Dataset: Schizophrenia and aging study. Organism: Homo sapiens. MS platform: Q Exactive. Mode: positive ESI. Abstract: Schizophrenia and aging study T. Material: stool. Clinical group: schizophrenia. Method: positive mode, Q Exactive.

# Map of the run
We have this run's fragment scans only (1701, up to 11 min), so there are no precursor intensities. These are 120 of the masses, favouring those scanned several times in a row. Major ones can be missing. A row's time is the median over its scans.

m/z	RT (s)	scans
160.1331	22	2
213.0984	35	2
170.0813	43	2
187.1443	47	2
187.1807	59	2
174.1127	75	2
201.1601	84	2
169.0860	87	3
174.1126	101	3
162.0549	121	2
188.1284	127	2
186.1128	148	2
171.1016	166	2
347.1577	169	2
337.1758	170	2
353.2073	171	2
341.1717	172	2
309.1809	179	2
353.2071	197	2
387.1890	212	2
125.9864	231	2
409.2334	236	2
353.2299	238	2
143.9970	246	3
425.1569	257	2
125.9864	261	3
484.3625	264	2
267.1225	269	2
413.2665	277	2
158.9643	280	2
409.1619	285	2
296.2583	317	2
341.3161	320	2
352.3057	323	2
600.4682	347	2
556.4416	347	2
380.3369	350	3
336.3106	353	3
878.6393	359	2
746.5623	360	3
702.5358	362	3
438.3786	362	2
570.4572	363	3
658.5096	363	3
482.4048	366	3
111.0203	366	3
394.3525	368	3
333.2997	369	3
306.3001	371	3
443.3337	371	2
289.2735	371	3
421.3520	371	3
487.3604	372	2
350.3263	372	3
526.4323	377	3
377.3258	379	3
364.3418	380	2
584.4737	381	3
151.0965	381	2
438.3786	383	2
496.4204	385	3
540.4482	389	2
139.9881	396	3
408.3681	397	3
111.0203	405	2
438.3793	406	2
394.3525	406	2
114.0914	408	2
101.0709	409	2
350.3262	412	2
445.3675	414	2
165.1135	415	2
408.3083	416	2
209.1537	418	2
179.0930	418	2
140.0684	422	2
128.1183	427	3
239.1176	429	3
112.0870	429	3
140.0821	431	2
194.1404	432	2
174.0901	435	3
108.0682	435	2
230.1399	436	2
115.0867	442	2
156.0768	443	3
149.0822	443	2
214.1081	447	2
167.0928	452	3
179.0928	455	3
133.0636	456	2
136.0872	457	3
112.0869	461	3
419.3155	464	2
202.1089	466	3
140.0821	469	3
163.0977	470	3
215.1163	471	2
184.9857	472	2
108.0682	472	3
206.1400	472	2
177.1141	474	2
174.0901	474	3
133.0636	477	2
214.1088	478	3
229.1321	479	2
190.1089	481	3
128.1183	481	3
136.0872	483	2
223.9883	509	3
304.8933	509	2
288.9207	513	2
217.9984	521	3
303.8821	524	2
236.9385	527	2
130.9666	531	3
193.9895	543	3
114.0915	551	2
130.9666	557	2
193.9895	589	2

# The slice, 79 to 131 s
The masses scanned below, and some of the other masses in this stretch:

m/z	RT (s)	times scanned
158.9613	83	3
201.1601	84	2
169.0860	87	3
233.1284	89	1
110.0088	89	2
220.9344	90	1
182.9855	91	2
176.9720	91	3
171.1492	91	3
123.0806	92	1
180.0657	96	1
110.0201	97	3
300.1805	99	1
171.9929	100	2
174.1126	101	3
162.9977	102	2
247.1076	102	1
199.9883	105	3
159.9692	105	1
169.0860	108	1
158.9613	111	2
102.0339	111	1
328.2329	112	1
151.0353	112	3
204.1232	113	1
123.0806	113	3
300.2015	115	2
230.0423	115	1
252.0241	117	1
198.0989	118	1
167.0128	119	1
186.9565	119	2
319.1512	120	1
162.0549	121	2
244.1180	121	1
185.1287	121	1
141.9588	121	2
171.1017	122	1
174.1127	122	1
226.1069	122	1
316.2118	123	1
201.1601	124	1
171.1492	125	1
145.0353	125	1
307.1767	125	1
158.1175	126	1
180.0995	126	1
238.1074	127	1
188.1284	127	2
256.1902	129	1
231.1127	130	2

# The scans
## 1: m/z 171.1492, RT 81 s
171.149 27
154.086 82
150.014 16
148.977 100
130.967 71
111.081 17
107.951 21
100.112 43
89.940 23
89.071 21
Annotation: Best ion formula, uncertain: C9H19N2O+. This scan alone may not settle the call. Much of the strong signal is not assigned to this ion.

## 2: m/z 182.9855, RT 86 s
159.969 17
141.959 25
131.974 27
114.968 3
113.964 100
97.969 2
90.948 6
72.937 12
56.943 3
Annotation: Likely inorganic or metal-containing ion.

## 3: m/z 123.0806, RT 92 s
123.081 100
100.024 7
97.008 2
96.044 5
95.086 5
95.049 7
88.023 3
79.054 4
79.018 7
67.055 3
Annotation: Fragment formulas: 95.086 C7H11+, 95.049 C6H7O+, 79.018 C5H3O+. C8H11O+; most likely C8H10O as [M+H]+. No structure assigned.

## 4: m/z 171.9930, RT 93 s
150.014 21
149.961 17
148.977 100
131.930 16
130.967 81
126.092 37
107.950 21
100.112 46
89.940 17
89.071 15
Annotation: Likely inorganic or metal-containing ion.

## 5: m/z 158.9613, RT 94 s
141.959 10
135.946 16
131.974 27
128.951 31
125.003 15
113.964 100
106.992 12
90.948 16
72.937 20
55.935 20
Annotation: Likely inorganic or metal-containing ion.

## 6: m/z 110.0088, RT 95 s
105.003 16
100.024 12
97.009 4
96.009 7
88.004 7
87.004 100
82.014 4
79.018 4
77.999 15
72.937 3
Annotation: Probably not a sample metabolite as such: magnesium adduct ion, MgC3H4NO2+.

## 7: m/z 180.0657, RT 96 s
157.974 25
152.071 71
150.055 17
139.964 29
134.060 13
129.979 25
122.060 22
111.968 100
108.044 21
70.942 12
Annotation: Peaks explained: 152.071 C8H10NO2+, 150.055 C8H8NO2+, 122.060 C7H8NO+, 108.044 C6H6NO+. Best ion formula, uncertain: C9H10NO3+. Much of the strong signal is not assigned to this ion.

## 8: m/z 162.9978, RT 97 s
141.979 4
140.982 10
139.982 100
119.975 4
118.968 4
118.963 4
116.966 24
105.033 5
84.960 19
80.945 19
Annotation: Likely inorganic or metal-containing ion.

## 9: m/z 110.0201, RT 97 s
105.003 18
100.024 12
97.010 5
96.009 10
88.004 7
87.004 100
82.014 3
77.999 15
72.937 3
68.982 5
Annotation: Likely inorganic or metal-containing ion.

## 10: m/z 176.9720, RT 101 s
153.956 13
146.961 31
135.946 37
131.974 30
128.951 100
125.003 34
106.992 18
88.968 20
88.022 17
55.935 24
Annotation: Likely inorganic or metal-containing ion.

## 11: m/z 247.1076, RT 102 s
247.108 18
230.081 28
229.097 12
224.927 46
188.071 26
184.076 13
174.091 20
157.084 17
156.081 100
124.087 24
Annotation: Assigned product ions: 230.081 C13H12NO3+, 229.097 C13H13N2O2+, 188.071 C11H10NO2+, 184.076 C12H10NO+, 174.091 C11H12NO+, 156.081 C11H10N+. C13H15N2O3+; most likely C13H14N2O3 as [M+H]+. No structure assigned.
Structure candidates for C13H14N2O3 [M+H]+, most likely first: 0.28 O=C(O)C1Cc2c([nH]c3ccccc23)C(CO)N1; 0.04 N-Acetyltryptophan, CC(=O)NC(Cc1c[nH]c2ccccc12)C(=O)O; 0.68 not listed

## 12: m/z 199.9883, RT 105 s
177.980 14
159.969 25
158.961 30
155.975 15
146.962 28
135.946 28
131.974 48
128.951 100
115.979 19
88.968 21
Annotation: Likely inorganic or metal-containing ion.

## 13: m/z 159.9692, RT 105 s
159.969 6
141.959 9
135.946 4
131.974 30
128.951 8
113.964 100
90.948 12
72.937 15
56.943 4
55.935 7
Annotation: Likely inorganic or metal-containing ion.

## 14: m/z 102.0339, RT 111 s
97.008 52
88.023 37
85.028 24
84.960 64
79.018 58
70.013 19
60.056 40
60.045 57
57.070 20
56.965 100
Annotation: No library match. No confident formula.

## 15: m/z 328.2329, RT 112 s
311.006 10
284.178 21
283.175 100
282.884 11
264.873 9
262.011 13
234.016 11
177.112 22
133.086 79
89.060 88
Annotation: Best ion formula, uncertain: C14H34NO7+. The call may need more than this one scan.
Structure candidates for C14H30O7 [M+NH4]+, most likely first: 0.26 CCC(CO)(CO)COCCOCCOCCOCCO; 0.74 not listed

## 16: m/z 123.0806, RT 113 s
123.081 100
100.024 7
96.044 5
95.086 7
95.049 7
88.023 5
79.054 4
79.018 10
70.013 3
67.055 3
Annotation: Fragments: 95.086 C7H11+, 95.049 C6H7O+, 79.018 C5H3O+. C8H11O+; most likely C8H10O as [M+H]+. No structure assigned.

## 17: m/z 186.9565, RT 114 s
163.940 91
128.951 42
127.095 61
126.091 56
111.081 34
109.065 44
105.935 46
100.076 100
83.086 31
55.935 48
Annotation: Probably not a sample metabolite as such: iron adduct ion, FeC4H5NO4+.

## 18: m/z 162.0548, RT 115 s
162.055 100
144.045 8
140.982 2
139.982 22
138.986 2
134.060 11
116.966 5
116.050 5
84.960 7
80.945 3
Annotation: Peaks explained: 144.045 C9H6NO+, 134.060 C8H8NO+. C9H8NO2+; most likely C9H7NO2 as [M+H]+. No structure assigned.

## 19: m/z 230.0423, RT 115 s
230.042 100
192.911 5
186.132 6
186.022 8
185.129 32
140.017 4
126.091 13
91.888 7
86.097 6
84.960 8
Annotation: Best ion formula, uncertain: C10H9NNaO4+. Another ion of the same compound would help confirm this.

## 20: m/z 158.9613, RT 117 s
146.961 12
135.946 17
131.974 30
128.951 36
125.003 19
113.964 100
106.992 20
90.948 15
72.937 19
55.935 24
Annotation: Likely inorganic or metal-containing ion.

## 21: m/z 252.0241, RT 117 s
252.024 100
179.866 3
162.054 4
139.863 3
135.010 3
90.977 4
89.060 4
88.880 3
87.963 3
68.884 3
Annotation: Likely inorganic or metal-containing ion.

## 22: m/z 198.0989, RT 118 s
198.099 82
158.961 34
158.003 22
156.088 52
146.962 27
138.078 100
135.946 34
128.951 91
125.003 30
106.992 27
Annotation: Assigned ions: 156.088 C5H10N5O+, 138.078 C5H8N5+. C7H12N5O2+; most likely C7H11N5O2 as [M+H]+. No structure assigned. Much of the strong signal is not assigned to this ion.

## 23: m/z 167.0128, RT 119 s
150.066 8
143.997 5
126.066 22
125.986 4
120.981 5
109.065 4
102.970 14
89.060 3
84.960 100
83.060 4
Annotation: Likely inorganic or metal-containing ion.

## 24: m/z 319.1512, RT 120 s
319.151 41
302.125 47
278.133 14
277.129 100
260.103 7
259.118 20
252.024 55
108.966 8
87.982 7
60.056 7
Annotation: Best ion formula, uncertain: C14H19N6O3+.

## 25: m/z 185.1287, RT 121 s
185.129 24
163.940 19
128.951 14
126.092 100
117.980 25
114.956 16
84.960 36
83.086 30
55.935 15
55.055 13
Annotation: Best ion formula, uncertain: C9H17N2O2+. This scan alone may not settle the call.

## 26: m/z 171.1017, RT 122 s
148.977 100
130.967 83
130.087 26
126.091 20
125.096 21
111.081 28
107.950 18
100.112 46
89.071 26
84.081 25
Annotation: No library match. No confident formula. Mass differences fit CH2O2 to 125.096, C2H4O2 to 111.081. Fragments with one fitting formula: 130.087 C6H12NO2+, 126.091 C7H12NO+, 125.096 C8H13O+, 111.081 C7H11O+.

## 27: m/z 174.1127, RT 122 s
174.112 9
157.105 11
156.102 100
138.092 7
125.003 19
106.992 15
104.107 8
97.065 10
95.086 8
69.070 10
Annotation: Assigned product ions: 156.102 C8H14NO2+, 138.092 C8H12NO+, 104.107 C5H14NO+, 97.065 C6H9O+, 95.086 C7H11+, 69.070 C5H9+. C8H16NO3+; most likely C8H15NO3 as [M+H]+. No structure assigned.

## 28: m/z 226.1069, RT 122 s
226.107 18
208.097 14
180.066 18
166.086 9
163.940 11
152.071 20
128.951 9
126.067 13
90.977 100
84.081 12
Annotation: Peaks explained: 208.097 C11H14NO3+, 180.066 C9H10NO3+, 152.071 C8H10NO2+, 84.081 C5H10N+. The ion is C11H16NO4+. Much of the strong signal is not assigned to this ion.

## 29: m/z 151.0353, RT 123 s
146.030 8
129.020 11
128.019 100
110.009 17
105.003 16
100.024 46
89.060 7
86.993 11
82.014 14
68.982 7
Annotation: Probably not a sample metabolite as such: magnesium adduct ion, MgC5H7N2O2+.

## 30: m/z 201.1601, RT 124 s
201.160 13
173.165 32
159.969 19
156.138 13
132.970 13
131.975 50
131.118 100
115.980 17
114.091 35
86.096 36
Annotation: Assigned ions: 173.165 C9H21N2O+, 131.118 C6H15N2O+, 114.091 C6H12NO+, 86.096 C5H12N+. C10H21N2O2+; most likely C10H20N2O2 as [M+H]+. No structure assigned.

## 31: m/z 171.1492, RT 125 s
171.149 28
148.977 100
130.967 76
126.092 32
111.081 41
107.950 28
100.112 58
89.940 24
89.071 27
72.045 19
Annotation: Assigned ions: 126.092 C7H12NO+, 111.081 C7H11O+, 100.112 C6H14N+, 89.071 C3H9N2O+. Best ion formula, uncertain: C9H19N2O+. Much of the strong signal is not assigned to this ion.

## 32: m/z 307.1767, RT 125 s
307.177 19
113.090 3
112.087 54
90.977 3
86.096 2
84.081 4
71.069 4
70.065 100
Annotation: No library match. Ranked ion formulas (unconfirmed): C15H23N4O3+ 0.55. If right, neutral C15H22N4O3, [M+H]+. Under C15H23N4O3+: fragments: 112.087 C5H10N3+, 70.065 C4H8N+.

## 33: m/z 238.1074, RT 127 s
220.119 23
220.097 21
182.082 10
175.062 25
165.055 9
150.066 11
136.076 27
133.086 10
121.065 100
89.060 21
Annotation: Assigned ions: 136.076 C8H10NO+, 121.065 C8H9O+, 89.060 C4H9O2+. Likely 3-(4-hydroxyphenyl)-2-(propanoylamino)propanoic acid, CCC(=O)NC(Cc1ccc(O)cc1)C(=O)O (C12H15NO4, [M+H]+).
Structure candidates for C12H15NO4 [M+H]+, most likely first: 0.79 3-(4-hydroxyphenyl)-2-(propanoylamino)propanoic acid, CCC(=O)NC(Cc1ccc(O)cc1)C(=O)O; 0.07 [2-(4-hydroxyphenyl)-1-(propanoylamino)ethyl] formate, CCC(=O)NC(Cc1ccc(O)cc1)OC=O; 0.14 not listed

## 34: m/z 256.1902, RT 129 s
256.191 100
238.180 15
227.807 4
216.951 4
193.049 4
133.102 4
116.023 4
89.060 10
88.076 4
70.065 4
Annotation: The ion is C14H26NO3+. This scan alone may not settle the call.

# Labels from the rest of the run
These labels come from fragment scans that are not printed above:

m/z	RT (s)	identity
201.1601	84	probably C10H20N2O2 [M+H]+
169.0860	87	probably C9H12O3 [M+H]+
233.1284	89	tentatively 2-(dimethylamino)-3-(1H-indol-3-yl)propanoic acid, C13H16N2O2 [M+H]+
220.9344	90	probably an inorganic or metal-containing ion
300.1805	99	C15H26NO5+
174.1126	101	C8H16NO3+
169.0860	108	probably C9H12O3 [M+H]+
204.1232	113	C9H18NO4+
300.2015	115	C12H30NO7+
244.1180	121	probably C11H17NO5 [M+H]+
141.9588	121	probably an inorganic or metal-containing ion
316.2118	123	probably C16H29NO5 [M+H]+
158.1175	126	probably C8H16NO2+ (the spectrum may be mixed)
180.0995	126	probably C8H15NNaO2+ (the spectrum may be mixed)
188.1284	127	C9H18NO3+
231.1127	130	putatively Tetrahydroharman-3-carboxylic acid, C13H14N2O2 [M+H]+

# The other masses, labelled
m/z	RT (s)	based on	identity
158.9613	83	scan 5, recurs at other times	probably an inorganic or metal-containing ion (perhaps background, or a peak's tail)
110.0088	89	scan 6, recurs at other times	probably a magnesium adduct ion (perhaps background, or a peak's tail)
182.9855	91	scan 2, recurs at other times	probably an inorganic or metal-containing ion (perhaps background, or a peak's tail)
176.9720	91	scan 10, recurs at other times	probably an inorganic or metal-containing ion (perhaps background, or a peak's tail)
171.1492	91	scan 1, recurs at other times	tentatively C9H19N2O+ (the spectrum may be mixed) (perhaps background, or a peak's tail)
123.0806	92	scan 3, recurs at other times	probably C8H10O [M+H]+ (perhaps background, or a peak's tail)
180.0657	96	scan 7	tentatively C9H10NO3+ (the spectrum may be mixed)
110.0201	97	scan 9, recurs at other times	probably an inorganic or metal-containing ion (perhaps background, or a peak's tail)
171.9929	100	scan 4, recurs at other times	probably an inorganic or metal-containing ion (perhaps background, or a peak's tail)
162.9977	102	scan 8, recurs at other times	probably an inorganic or metal-containing ion (perhaps background, or a peak's tail)
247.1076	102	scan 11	probably C13H14N2O3 [M+H]+
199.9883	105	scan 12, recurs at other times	probably an inorganic or metal-containing ion (perhaps background, or a peak's tail)
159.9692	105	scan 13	probably an inorganic or metal-containing ion
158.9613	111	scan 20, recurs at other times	probably an inorganic or metal-containing ion (perhaps background, or a peak's tail)
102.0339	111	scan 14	unknown
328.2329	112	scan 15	tentatively C14H34NO7+
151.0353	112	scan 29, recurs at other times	probably a magnesium adduct ion (perhaps background, or a peak's tail)
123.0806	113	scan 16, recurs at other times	probably C8H10O [M+H]+ (perhaps background, or a peak's tail)
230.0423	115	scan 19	tentatively C10H9NNaO4+
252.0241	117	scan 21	probably an inorganic or metal-containing ion
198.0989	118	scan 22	probably C7H11N5O2 [M+H]+ (the spectrum may be mixed)
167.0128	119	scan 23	probably an inorganic or metal-containing ion
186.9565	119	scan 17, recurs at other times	probably an iron adduct ion (perhaps background, or a peak's tail)
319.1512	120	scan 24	tentatively C14H19N6O3+
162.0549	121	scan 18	probably C9H7NO2 [M+H]+
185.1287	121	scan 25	tentatively C9H17N2O2+
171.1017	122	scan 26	unknown
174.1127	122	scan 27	probably C8H15NO3 [M+H]+
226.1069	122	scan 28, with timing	probably [M+H-H2O]+ of the molecule that gives 244.1180 (C11H17NO5)
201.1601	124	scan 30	probably C10H20N2O2 [M+H]+
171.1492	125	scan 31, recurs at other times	tentatively C9H19N2O+ (the spectrum may be mixed) (perhaps background, or a peak's tail)
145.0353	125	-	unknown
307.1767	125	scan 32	unknown
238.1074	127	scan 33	likely 3-(4-hydroxyphenyl)-2-(propanoylamino)propanoic acid, C12H15NO4 [M+H]+
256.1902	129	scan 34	probably C14H26NO3+

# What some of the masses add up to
- At 121 s, 2 masses probably come from one molecule, C11H17NO5: 244.1180 [M+H]+ and 226.1069 [M+H-H2O]+.